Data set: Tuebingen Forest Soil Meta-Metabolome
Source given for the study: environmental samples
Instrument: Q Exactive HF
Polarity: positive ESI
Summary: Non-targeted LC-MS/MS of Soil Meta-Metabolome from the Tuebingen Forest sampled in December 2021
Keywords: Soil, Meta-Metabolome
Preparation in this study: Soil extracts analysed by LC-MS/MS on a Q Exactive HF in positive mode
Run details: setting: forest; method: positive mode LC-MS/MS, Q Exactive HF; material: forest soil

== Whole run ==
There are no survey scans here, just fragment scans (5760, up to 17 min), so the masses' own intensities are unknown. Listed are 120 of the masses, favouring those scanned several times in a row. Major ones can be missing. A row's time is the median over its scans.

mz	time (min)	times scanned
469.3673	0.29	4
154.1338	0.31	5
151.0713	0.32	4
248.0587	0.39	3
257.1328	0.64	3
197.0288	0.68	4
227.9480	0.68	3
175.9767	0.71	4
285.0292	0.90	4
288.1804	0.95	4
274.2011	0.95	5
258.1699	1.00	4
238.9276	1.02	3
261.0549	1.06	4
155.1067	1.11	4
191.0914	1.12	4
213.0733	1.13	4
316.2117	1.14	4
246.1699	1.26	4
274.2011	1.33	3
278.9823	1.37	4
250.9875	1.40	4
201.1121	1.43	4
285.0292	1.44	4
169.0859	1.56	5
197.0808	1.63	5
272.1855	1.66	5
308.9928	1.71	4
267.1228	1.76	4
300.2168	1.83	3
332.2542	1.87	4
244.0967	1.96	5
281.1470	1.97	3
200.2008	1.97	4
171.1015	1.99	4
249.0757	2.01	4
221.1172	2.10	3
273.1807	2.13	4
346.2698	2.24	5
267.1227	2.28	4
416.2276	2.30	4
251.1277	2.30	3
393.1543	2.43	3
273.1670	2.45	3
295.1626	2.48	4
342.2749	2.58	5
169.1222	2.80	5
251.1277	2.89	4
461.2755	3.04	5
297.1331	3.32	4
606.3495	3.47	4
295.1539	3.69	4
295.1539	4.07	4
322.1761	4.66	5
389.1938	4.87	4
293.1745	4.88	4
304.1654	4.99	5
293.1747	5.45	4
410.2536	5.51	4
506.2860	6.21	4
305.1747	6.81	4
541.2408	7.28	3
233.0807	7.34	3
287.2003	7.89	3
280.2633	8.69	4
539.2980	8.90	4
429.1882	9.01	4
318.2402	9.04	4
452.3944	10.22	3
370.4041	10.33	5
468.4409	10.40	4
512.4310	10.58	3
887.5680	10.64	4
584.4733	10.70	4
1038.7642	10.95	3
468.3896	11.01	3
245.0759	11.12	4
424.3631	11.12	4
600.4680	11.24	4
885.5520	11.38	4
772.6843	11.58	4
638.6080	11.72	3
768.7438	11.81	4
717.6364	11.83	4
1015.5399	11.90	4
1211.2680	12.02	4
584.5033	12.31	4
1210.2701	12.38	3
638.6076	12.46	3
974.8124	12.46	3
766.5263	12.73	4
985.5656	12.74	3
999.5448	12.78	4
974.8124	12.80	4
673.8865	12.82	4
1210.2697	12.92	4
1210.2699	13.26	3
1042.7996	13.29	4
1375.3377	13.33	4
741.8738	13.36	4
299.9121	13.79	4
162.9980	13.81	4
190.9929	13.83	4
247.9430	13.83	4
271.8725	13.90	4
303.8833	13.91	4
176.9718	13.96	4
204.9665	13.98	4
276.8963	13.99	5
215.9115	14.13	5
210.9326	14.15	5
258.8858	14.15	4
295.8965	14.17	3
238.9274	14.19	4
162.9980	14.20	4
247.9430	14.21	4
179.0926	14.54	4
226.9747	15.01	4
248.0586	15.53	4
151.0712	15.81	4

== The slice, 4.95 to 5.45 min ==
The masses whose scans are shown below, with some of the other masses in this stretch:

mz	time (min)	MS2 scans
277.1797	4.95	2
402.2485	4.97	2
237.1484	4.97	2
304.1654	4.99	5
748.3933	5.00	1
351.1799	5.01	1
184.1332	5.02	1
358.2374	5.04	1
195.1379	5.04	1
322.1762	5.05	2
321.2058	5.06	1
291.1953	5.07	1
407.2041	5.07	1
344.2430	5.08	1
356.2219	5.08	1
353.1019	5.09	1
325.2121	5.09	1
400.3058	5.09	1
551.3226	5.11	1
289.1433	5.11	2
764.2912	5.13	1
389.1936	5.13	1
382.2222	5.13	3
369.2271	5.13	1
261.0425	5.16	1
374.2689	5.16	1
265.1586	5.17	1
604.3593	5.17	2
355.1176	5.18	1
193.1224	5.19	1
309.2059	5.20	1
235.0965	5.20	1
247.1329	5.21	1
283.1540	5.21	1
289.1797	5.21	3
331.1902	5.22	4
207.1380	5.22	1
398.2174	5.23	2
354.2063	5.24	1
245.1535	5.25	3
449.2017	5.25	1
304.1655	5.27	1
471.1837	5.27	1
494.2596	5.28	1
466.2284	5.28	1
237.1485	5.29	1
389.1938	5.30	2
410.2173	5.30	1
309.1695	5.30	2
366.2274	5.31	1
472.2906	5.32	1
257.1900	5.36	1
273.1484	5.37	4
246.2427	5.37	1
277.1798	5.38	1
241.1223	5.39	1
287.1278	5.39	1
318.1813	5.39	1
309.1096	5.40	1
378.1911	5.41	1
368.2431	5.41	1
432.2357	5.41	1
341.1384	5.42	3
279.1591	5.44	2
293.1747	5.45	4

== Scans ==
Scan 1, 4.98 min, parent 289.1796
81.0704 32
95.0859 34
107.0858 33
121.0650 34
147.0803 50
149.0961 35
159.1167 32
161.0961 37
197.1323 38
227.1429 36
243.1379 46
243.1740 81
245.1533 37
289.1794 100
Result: Ion formula C18H25O3+; adduct and structure open.
Assigned peaks: m/z 289.1794 C18H25O3+ precursor | m/z 245.1533 C16H21O2+ (C2H4O lost) | m/z 243.1740 C17H23O+ (CH2O2 lost) | m/z 243.1379 C16H19O2+ (C2H6O lost) | m/z 227.1429 C16H19O+ (C2H6O2 lost) | m/z 197.1323 C15H17+ (C3H8O3 lost) | m/z 161.0961 C11H13O+ | m/z 121.0650 C8H9O+ | m/z 107.0858 C8H11+ | m/z 95.0859 C7H11+ | m/z 81.0704 C6H9+

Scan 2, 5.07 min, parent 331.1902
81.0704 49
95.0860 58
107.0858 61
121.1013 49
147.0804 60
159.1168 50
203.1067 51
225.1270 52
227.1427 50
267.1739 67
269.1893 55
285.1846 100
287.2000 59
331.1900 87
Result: Ion formula C20H27O4+; adduct and structure open.
Assigned peaks: m/z 331.1900 C20H27O4+ precursor | m/z 285.1846 C19H25O2+ (CH2O2 lost) | m/z 227.1427 C16H19O+ | m/z 225.1270 C16H17O+ | m/z 203.1067 C13H15O2+ | m/z 107.0858 C8H11+ | m/z 95.0860 C7H11+ | m/z 81.0704 C6H9+

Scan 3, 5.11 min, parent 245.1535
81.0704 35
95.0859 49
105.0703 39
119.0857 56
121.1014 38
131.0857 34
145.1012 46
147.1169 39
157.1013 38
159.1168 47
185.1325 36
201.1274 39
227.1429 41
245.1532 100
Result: Ion formula C16H21O2+; adduct and structure open.
Assigned peaks: m/z 245.1532 C16H21O2+ precursor | m/z 227.1429 C16H19O+ (H2O lost) | m/z 201.1274 C14H17O+ (C2H4O lost) | m/z 185.1325 C14H17+ (C2H4O2 lost) | m/z 157.1013 C12H13+ (C4H8O2 lost) | m/z 147.1169 C11H15+ (C5H6O2 lost) | m/z 119.0857 C9H11+ | m/z 105.0703 C8H9+ | m/z 95.0859 C7H11+ | m/z 81.0704 C6H9+

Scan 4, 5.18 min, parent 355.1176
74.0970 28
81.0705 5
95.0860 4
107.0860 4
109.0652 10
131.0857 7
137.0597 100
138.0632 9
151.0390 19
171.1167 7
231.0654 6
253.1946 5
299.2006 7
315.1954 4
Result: C20H19O6+; most likely C20H18O6 as [M+H]+. No structure assigned.
Ranked candidates for C20H18O6 [M+H]+: COc1cc(C2Oc3c(OC)cc(C=CC=O)cc3C2C=O)ccc1O (0.06) | COc1cc(C=C(C=O)C(C=O)=Cc2ccc(O)c(OC)c2)ccc1O (0.04) | something else (0.90)
Assigned peaks: m/z 231.0654 C13H11O4+ | m/z 171.1167 C13H15+ | m/z 151.0390 C8H7O3+ | m/z 137.0597 C8H9O2+ | m/z 109.0652 C7H9O+ | m/z 107.0860 C8H11+ | m/z 95.0860 C7H11+ | m/z 81.0705 C6H9+

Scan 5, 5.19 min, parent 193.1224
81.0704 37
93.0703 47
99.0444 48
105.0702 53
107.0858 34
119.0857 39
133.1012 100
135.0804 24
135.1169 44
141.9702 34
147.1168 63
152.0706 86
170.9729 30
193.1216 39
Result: Ion formula C12H17O2+; adduct and structure open.
Assigned peaks: m/z 193.1216 C12H17O2+ precursor | m/z 147.1168 C11H15+ (CH2O2 lost) | m/z 135.1169 C10H15+ (C2H2O2 lost) | m/z 119.0857 C9H11+ (C3H6O2 lost) | m/z 107.0858 C8H11+ (C4H6O2 lost) | m/z 105.0702 C8H9+ (C4H8O2 lost) | m/z 99.0444 C5H7O2+ (C7H10 lost) | m/z 93.0703 C7H9+ | m/z 81.0704 C6H9+

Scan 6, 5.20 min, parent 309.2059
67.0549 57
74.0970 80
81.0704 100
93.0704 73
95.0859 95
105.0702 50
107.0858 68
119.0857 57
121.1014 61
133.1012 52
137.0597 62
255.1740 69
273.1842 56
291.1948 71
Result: Ion formula C18H29O4+; adduct and structure open.
Assigned peaks: m/z 255.1740 C18H23O+ (3 H2O lost) | m/z 137.0597 C8H9O2+ | m/z 119.0857 C9H11+ | m/z 107.0858 C8H11+ | m/z 105.0702 C8H9+ | m/z 95.0859 C7H11+ | m/z 93.0704 C7H9+ | m/z 81.0704 C6H9+ | m/z 67.0549 C5H7+

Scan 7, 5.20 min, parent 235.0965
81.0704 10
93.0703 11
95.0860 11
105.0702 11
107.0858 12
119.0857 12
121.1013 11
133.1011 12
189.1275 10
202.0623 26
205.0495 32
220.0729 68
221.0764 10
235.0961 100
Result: Ion formula C13H15O4+; adduct and structure open.
Assigned peaks: m/z 235.0961 C13H15O4+ precursor | m/z 220.0729 C12H12O4+• | m/z 205.0495 C11H9O4+ (C2H6 lost) | m/z 202.0623 C12H10O3+• | m/z 119.0857 C9H11+ | m/z 107.0858 C8H11+ | m/z 105.0702 C8H9+ | m/z 95.0860 C7H11+ | m/z 93.0703 C7H9+ | m/z 81.0704 C6H9+

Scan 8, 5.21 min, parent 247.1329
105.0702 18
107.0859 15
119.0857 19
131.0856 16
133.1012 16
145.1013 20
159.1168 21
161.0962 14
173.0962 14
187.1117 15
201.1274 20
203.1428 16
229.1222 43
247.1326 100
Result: Ion formula C15H19O3+; adduct and structure open.
Assigned peaks: m/z 247.1326 C15H19O3+ precursor | m/z 229.1222 C15H17O2+ (H2O lost) | m/z 203.1428 C14H19O+ (CO2 lost) | m/z 201.1274 C14H17O+ (CH2O2 lost) | m/z 187.1117 C13H15O+ (C2H4O2 lost) | m/z 173.0962 C12H13O+ (C3H6O2 lost) | m/z 161.0962 C11H13O+ (C4H6O2 lost) | m/z 119.0857 C9H11+ | m/z 107.0859 C8H11+ | m/z 105.0702 C8H9+

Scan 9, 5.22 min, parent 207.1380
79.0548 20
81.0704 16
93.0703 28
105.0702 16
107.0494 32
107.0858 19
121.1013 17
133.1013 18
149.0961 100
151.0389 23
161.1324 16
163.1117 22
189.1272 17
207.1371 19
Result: Ion formula C13H19O2+; adduct and structure open.
Assigned peaks: m/z 207.1371 C13H19O2+ precursor | m/z 189.1272 C13H17O+ (H2O lost) | m/z 163.1117 C11H15O+ (C2H4O lost) | m/z 161.1324 C12H17+ (CH2O2 lost) | m/z 107.0858 C8H11+ | m/z 107.0494 C7H7O+ | m/z 105.0702 C8H9+ | m/z 93.0703 C7H9+ | m/z 81.0704 C6H9+ | m/z 79.0548 C6H7+

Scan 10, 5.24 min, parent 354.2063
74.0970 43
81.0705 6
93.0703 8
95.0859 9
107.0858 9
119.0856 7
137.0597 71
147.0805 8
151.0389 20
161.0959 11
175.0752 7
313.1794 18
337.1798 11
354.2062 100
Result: Ion formula probably C22H28NO3+.
Assigned peaks: m/z 354.2062 C22H28NO3+ precursor | m/z 337.1798 C22H25O3+ (NH3 lost) | m/z 175.0752 C11H11O2+ | m/z 161.0959 C11H13O+ | m/z 151.0389 C8H7O3+ | m/z 137.0597 C8H9O2+ | m/z 119.0856 C9H11+ | m/z 107.0858 C8H11+ | m/z 95.0859 C7H11+ | m/z 93.0703 C7H9+ | m/z 81.0705 C6H9+ | m/z 74.0970 C4H12N+

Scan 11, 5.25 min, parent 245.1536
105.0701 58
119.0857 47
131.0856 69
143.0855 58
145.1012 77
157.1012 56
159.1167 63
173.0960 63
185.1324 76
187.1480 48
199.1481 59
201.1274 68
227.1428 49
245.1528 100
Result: Ion formula C16H21O2+; adduct and structure open.
Assigned peaks: m/z 245.1528 C16H21O2+ precursor | m/z 227.1428 C16H19O+ (H2O lost) | m/z 201.1274 C14H17O+ (C2H4O lost) | m/z 199.1481 C15H19+ (CH2O2 lost) | m/z 187.1480 C14H19+ (C2H2O2 lost) | m/z 185.1324 C14H17+ (C2H4O2 lost) | m/z 173.0960 C12H13O+ (C4H8O lost) | m/z 157.1012 C12H13+ (C4H8O2 lost) | m/z 143.0855 C11H11+ | m/z 119.0857 C9H11+ | m/z 105.0701 C8H9+

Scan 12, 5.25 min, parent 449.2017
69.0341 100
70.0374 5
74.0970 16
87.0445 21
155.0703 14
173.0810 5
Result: Likely CC(O)CC(=O)OC(C)CC(=O)OC(C)CC(=O)OC(C)CC(=O)OC(C)CC(=O)O (C20H32O11, [M+H]+). Class: Carboxylic acids and derivatives.
Ranked candidates for C20H32O11 [M+H]+: CC(O)CC(=O)OC(C)CC(=O)OC(C)CC(=O)OC(C)CC(=O)OC(C)CC(=O)O (0.76) | something else (0.24)
Assigned peaks: m/z 173.0810 C8H13O4+ | m/z 155.0703 C8H11O3+ | m/z 87.0445 C4H7O2+ | m/z 69.0341 C4H5O+

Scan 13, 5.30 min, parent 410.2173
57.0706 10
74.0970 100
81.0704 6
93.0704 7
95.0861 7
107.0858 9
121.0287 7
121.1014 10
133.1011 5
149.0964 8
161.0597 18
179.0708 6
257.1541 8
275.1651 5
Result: Ion formula probably C21H32NO7+.
Assigned peaks: m/z 275.1651 C17H23O3+ | m/z 257.1541 C17H21O2+ | m/z 179.0708 C10H11O3+ | m/z 161.0597 C10H9O2+ | m/z 121.0287 C7H5O2+ | m/z 107.0858 C8H11+ | m/z 95.0861 C7H11+ | m/z 93.0704 C7H9+ | m/z 81.0704 C6H9+ | m/z 57.0706 C4H9+

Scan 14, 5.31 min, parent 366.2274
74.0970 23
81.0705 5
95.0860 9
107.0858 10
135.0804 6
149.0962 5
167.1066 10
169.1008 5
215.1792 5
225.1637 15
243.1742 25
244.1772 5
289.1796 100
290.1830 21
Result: Ion formula C20H32NO5+; adduct and structure open.
Assigned peaks: m/z 289.1796 C18H25O3+ (C2H7NO2 lost) | m/z 243.1742 C17H23O+ | m/z 225.1637 C17H21+ | m/z 215.1792 C16H23+ | m/z 169.1008 C13H13+ | m/z 167.1066 C10H15O2+ | m/z 107.0858 C8H11+ | m/z 95.0860 C7H11+ | m/z 81.0705 C6H9+

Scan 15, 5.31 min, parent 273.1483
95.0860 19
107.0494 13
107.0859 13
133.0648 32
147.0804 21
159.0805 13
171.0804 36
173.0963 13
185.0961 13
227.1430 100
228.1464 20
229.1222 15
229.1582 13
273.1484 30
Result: Ion formula C17H21O3+; adduct and structure open.
Assigned peaks: m/z 273.1484 C17H21O3+ precursor | m/z 229.1582 C16H21O+ (CO2 lost) | m/z 229.1222 C15H17O2+ (C2H4O lost) | m/z 227.1430 C16H19O+ (CH2O2 lost) | m/z 185.0961 C13H13O+ (C4H8O2 lost) | m/z 173.0963 C12H13O+ | m/z 171.0804 C12H11O+ | m/z 159.0805 C11H11O+ | m/z 133.0648 C9H9O+ | m/z 107.0859 C8H11+ | m/z 107.0494 C7H7O+ | m/z 95.0860 C7H11+

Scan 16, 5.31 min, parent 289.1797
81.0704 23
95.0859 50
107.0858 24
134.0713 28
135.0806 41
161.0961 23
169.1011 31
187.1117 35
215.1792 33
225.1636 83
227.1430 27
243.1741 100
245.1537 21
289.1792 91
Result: C18H25O3+; most likely C18H24O3 as [M+H]+. No structure assigned.
Assigned peaks: m/z 289.1792 C18H25O3+ precursor | m/z 245.1537 C16H21O2+ (C2H4O lost) | m/z 243.1741 C17H23O+ (CH2O2 lost) | m/z 227.1430 C16H19O+ (C2H6O2 lost) | m/z 225.1636 C17H21+ (CH2O2 + H2O lost) | m/z 215.1792 C16H23+ (C2H2O3 lost) | m/z 187.1117 C13H15O+ | m/z 169.1011 C13H13+ | m/z 161.0961 C11H13O+ | m/z 107.0858 C8H11+ | m/z 95.0859 C7H11+ | m/z 81.0704 C6H9+

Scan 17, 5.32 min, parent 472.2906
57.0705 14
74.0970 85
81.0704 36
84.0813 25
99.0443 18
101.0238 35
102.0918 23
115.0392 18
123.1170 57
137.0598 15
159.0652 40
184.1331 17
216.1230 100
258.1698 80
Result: Ion formula probably C24H42NO8+.
Assigned peaks: m/z 258.1698 C13H24NO4+ | m/z 216.1230 C10H18NO4+ | m/z 184.1331 C10H18NO2+ | m/z 159.0652 C7H11O4+ | m/z 137.0598 C8H9O2+ | m/z 123.1170 C9H15+ | m/z 115.0392 C5H7O3+ | m/z 102.0918 C5H12NO+ | m/z 101.0238 C4H5O3+ | m/z 99.0443 C5H7O2+ | m/z 84.0813 C5H10N+ | m/z 81.0704 C6H9+ | m/z 74.0970 C4H12N+ | m/z 57.0705 C4H9+

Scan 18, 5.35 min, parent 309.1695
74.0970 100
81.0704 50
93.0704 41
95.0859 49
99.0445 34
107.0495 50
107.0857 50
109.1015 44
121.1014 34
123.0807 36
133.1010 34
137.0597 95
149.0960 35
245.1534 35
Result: C17H25O5+; most likely C17H24O5 as [M+H]+. No structure assigned.
Assigned peaks: m/z 245.1534 C16H21O2+ (CH2O2 + H2O lost) | m/z 137.0597 C8H9O2+ | m/z 109.1015 C8H13+ | m/z 107.0857 C8H11+ | m/z 107.0495 C7H7O+ | m/z 99.0445 C5H7O2+ | m/z 95.0859 C7H11+ | m/z 93.0704 C7H9+ | m/z 81.0704 C6H9+

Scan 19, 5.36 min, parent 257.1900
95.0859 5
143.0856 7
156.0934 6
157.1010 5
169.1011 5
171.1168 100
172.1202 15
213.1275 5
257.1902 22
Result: Ion formula C18H25O+; adduct and structure open.
Assigned peaks: m/z 257.1902 C18H25O+ precursor | m/z 213.1275 C15H17O+ (C3H8 lost) | m/z 171.1168 C13H15+ (C5H10O lost) | m/z 169.1011 C13H13+ (C5H12O lost) | m/z 157.1010 C12H13+ | m/z 143.0856 C11H11+ | m/z 95.0859 C7H11+

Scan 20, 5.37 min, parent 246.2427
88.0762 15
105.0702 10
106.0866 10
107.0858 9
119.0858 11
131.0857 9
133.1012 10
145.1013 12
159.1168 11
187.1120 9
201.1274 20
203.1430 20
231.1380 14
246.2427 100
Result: Ion formula probably C14H32NO2+.

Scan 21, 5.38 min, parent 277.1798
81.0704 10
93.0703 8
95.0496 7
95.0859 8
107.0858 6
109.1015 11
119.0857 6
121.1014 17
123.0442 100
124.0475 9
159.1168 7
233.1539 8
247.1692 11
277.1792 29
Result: Ion formula C17H25O3+; adduct and structure open.
Assigned peaks: m/z 277.1792 C17H25O3+ precursor | m/z 247.1692 C16H23O2+ (CH2O lost) | m/z 233.1539 C15H21O2+ (C2H4O lost) | m/z 123.0442 C7H7O2+ | m/z 119.0857 C9H11+ | m/z 109.1015 C8H13+ | m/z 107.0858 C8H11+ | m/z 95.0859 C7H11+ | m/z 95.0496 C6H7O+ | m/z 93.0703 C7H9+ | m/z 81.0704 C6H9+

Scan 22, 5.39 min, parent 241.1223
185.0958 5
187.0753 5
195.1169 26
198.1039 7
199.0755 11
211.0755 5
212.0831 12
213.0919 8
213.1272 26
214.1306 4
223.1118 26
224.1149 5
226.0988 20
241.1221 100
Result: Ion formula C16H17O2+; adduct and structure open.
Assigned peaks: m/z 241.1221 C16H17O2+ precursor | m/z 226.0988 C15H14O2+• | m/z 223.1118 C16H15O+ (H2O lost) | m/z 213.1272 C15H17O+ (CO lost) | m/z 213.0919 C14H13O2+ (C2H4 lost) | m/z 212.0831 C14H12O2+• | m/z 211.0755 C14H11O2+ (C2H6 lost) | m/z 199.0755 C13H11O2+ (C3H6 lost) | m/z 198.1039 C14H14O+• | m/z 195.1169 C15H15+ (CH2O2 lost) | m/z 187.0753 C12H11O2+ (C4H6 lost) | m/z 185.0958 C13H13O+ (C3H4O lost)

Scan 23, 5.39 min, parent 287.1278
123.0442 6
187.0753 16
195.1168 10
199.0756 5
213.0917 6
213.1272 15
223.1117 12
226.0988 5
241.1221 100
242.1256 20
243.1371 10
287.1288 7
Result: C17H19O4+; most likely C17H18O4 as [M+H]+. No structure assigned.
Assigned peaks: m/z 287.1288 C17H19O4+ precursor | m/z 241.1221 C16H17O2+ (CH2O2 lost) | m/z 223.1117 C16H15O+ (CH2O2 + H2O lost) | m/z 213.1272 C15H17O+ (C2H2O3 lost) | m/z 213.0917 C14H13O2+ (C3H6O2 lost) | m/z 199.0756 C13H11O2+ (C4H8O2 lost) | m/z 195.1168 C15H15+ (C2H4O4 lost) | m/z 187.0753 C12H11O2+ | m/z 123.0442 C7H7O2+

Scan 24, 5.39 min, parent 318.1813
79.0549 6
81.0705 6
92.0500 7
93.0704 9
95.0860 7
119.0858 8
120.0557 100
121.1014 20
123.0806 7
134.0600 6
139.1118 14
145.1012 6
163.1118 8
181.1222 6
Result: C17H24N3O3+ fits the precursor's mass; [M+H]+ of C17H23N3O3. Structure not assigned.
Assigned peaks: m/z 181.1222 C11H17O2+ | m/z 163.1118 C11H15O+ | m/z 139.1118 C9H15O+ | m/z 134.0600 C8H8NO+ | m/z 120.0557 C6H6N3+ | m/z 119.0858 C9H11+ | m/z 95.0860 C7H11+ | m/z 93.0704 C7H9+ | m/z 92.0500 C6H6N+ | m/z 81.0705 C6H9+ | m/z 79.0549 C6H7+

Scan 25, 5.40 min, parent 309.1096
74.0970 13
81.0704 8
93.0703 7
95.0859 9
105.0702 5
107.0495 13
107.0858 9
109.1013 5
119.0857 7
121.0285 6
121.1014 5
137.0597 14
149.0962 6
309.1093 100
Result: Comes out with scan 23, and together they fit one molecule, C17H18O4, as [M+H]+ there and [M+Na]+ here. That would make the ion C17H18NaO4+.
Assigned peaks: m/z 309.1093 C17H18NaO4+ precursor | m/z 137.0597 C8H9O2+ | m/z 121.0285 C7H5O2+ | m/z 119.0857 C9H11+ | m/z 109.1013 C8H13+ | m/z 107.0858 C8H11+ | m/z 107.0495 C7H7O+ | m/z 105.0702 C8H9+ | m/z 95.0859 C7H11+ | m/z 93.0703 C7H9+ | m/z 81.0704 C6H9+

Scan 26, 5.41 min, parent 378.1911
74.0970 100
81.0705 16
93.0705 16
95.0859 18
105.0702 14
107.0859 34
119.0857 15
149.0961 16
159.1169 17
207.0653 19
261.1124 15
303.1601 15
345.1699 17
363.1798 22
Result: Ion formula probably C20H28NO6+.
Assigned peaks: m/z 303.1601 C18H23O4+ (C2H5NO2 lost) | m/z 261.1124 C15H17O4+ | m/z 207.0653 C11H11O4+ | m/z 119.0857 C9H11+ | m/z 107.0859 C8H11+ | m/z 105.0702 C8H9+ | m/z 95.0859 C7H11+ | m/z 93.0705 C7H9+ | m/z 81.0705 C6H9+ | m/z 74.0970 C4H12N+

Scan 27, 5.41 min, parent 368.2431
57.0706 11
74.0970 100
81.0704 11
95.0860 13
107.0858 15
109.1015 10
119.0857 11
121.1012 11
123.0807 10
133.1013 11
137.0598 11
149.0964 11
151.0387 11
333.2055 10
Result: Ion formula C20H34NO5+; adduct and structure open.
Assigned peaks: m/z 151.0387 C8H7O3+ | m/z 137.0598 C8H9O2+ | m/z 119.0857 C9H11+ | m/z 109.1015 C8H13+ | m/z 107.0858 C8H11+ | m/z 95.0860 C7H11+ | m/z 81.0704 C6H9+ | m/z 57.0706 C4H9+

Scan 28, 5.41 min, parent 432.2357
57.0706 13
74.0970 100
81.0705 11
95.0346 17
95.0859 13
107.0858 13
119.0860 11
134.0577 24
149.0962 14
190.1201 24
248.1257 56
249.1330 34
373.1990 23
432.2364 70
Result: Ion formula C22H35NNaO6+; adduct and structure open. Another ion of the same compound would help confirm this.
Assigned peaks: m/z 432.2364 C22H35NNaO6+ precursor | m/z 373.1990 C20H30NaO5+ (C2H5NO lost) | m/z 249.1330 C11H21O6+ | m/z 248.1257 C12H19NNaO3+ | m/z 190.1201 C10H17NNaO+ | m/z 134.0577 C6H9NNaO+ | m/z 119.0860 C9H11+ | m/z 107.0858 C8H11+ | m/z 95.0859 C7H11+ | m/z 95.0346 C2H7O4+ | m/z 81.0705 C6H9+ | m/z 74.0970 C4H12N+ | m/z 57.0706 C4H9+

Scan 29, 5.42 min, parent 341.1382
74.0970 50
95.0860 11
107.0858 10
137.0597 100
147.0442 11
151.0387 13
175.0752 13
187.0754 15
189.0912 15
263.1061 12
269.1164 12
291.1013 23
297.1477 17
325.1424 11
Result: Ion formula C20H21O5+; adduct and structure open.
Ranked candidates: pinoresinol, COc1cc(C2OCC3C(c4ccc(O)c(OC)c4)OCC23)ccc1O as [M+H-H2O]+ (0.23) | COc1cc(C2OCC3C(c4ccc5c(c4)CO5)OCC23)ccc1O as [M+H]+ (0.03) | something else (0.74)
Assigned peaks: m/z 291.1013 C19H15O3+ | m/z 189.0912 C12H13O2+ | m/z 187.0754 C12H11O2+ | m/z 175.0752 C11H11O2+ | m/z 151.0387 C8H7O3+ | m/z 147.0442 C9H7O2+ | m/z 137.0597 C8H9O2+ | m/z 107.0858 C8H11+ | m/z 95.0860 C7H11+

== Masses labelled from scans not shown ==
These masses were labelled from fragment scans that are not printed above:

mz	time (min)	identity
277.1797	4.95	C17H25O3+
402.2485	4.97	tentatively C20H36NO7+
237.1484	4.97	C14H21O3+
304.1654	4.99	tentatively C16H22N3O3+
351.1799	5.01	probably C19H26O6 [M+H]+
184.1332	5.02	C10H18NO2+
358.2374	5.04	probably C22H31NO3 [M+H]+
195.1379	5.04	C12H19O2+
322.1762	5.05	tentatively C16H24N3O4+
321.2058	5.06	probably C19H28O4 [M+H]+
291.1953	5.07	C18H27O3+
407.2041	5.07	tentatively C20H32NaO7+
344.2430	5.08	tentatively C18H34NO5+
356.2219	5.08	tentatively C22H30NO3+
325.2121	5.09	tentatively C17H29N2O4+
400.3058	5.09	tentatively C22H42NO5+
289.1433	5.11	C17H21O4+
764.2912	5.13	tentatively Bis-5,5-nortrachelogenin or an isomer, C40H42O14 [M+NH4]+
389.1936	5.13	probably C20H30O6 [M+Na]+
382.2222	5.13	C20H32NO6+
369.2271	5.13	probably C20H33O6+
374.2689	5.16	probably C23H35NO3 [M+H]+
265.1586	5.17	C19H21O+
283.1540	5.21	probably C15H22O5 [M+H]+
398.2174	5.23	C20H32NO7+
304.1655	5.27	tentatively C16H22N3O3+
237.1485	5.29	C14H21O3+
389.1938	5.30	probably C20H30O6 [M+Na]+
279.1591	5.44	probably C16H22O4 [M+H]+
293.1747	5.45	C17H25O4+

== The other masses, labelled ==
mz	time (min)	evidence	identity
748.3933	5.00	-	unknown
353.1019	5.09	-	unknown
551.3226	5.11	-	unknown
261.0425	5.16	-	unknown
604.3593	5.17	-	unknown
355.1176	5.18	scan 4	probably C20H18O6 [M+H]+
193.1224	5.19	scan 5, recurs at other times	C12H17O2+ (perhaps background, or a peak's tail)
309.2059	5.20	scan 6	C18H29O4+
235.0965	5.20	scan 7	C13H15O4+
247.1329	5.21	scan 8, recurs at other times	C15H19O3+ (perhaps background, or a peak's tail)
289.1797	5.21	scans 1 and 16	probably C18H24O3 [M+H]+
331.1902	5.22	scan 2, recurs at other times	C20H27O4+ (perhaps background, or a peak's tail)
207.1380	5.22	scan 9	C13H19O2+
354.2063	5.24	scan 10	tentatively C22H28NO3+
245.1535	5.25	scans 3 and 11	C16H21O2+
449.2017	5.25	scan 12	likely CC(O)CC(=O)OC(C)CC(=O)OC(C)CC(=O)OC(C)CC(=O)OC(C)CC(=O)O, C20H32O11 [M+H]+
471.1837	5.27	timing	probably [M+Na]+ of the molecule that gives 449.2017 (C20H32O11)
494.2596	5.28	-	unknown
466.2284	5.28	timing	probably [M+NH4]+ of the molecule that gives 449.2017 (C20H32O11)
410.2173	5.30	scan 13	tentatively C21H32NO7+
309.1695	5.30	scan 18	probably C17H24O5 [M+H]+
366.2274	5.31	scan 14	C20H32NO5+
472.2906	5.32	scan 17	tentatively C24H42NO8+
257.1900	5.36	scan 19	C18H25O+
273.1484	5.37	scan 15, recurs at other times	C17H21O3+ (perhaps background, or a peak's tail)
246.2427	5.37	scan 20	tentatively C14H32NO2+
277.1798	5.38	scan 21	C17H25O3+
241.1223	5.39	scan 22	C16H17O2+
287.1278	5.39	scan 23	probably C17H18O4 [M+H]+
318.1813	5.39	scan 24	probably C17H23N3O3 [M+H]+
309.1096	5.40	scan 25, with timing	probably [M+Na]+ of the molecule that gives 287.1278 (C17H18O4)
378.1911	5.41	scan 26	tentatively C20H28NO6+
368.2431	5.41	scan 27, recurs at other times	C20H34NO5+ (perhaps background, or a peak's tail)
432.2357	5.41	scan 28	probably C22H35NNaO6+
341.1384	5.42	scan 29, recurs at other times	C20H21O5+ (perhaps background, or a peak's tail)

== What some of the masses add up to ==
- At 5.25 min, 3 masses probably come from one molecule, likely CC(O)CC(=O)OC(C)CC(=O)OC(C)CC(=O)OC(C)CC(=O)OC(C)CC(=O)O (C20H32O11): 449.2017 [M+H]+, 471.1837 [M+Na]+ and 466.2284 [M+NH4]+.
- At 5.39 min, 2 masses probably come from one molecule, C17H18O4: 287.1278 [M+H]+ and 309.1096 [M+Na]+.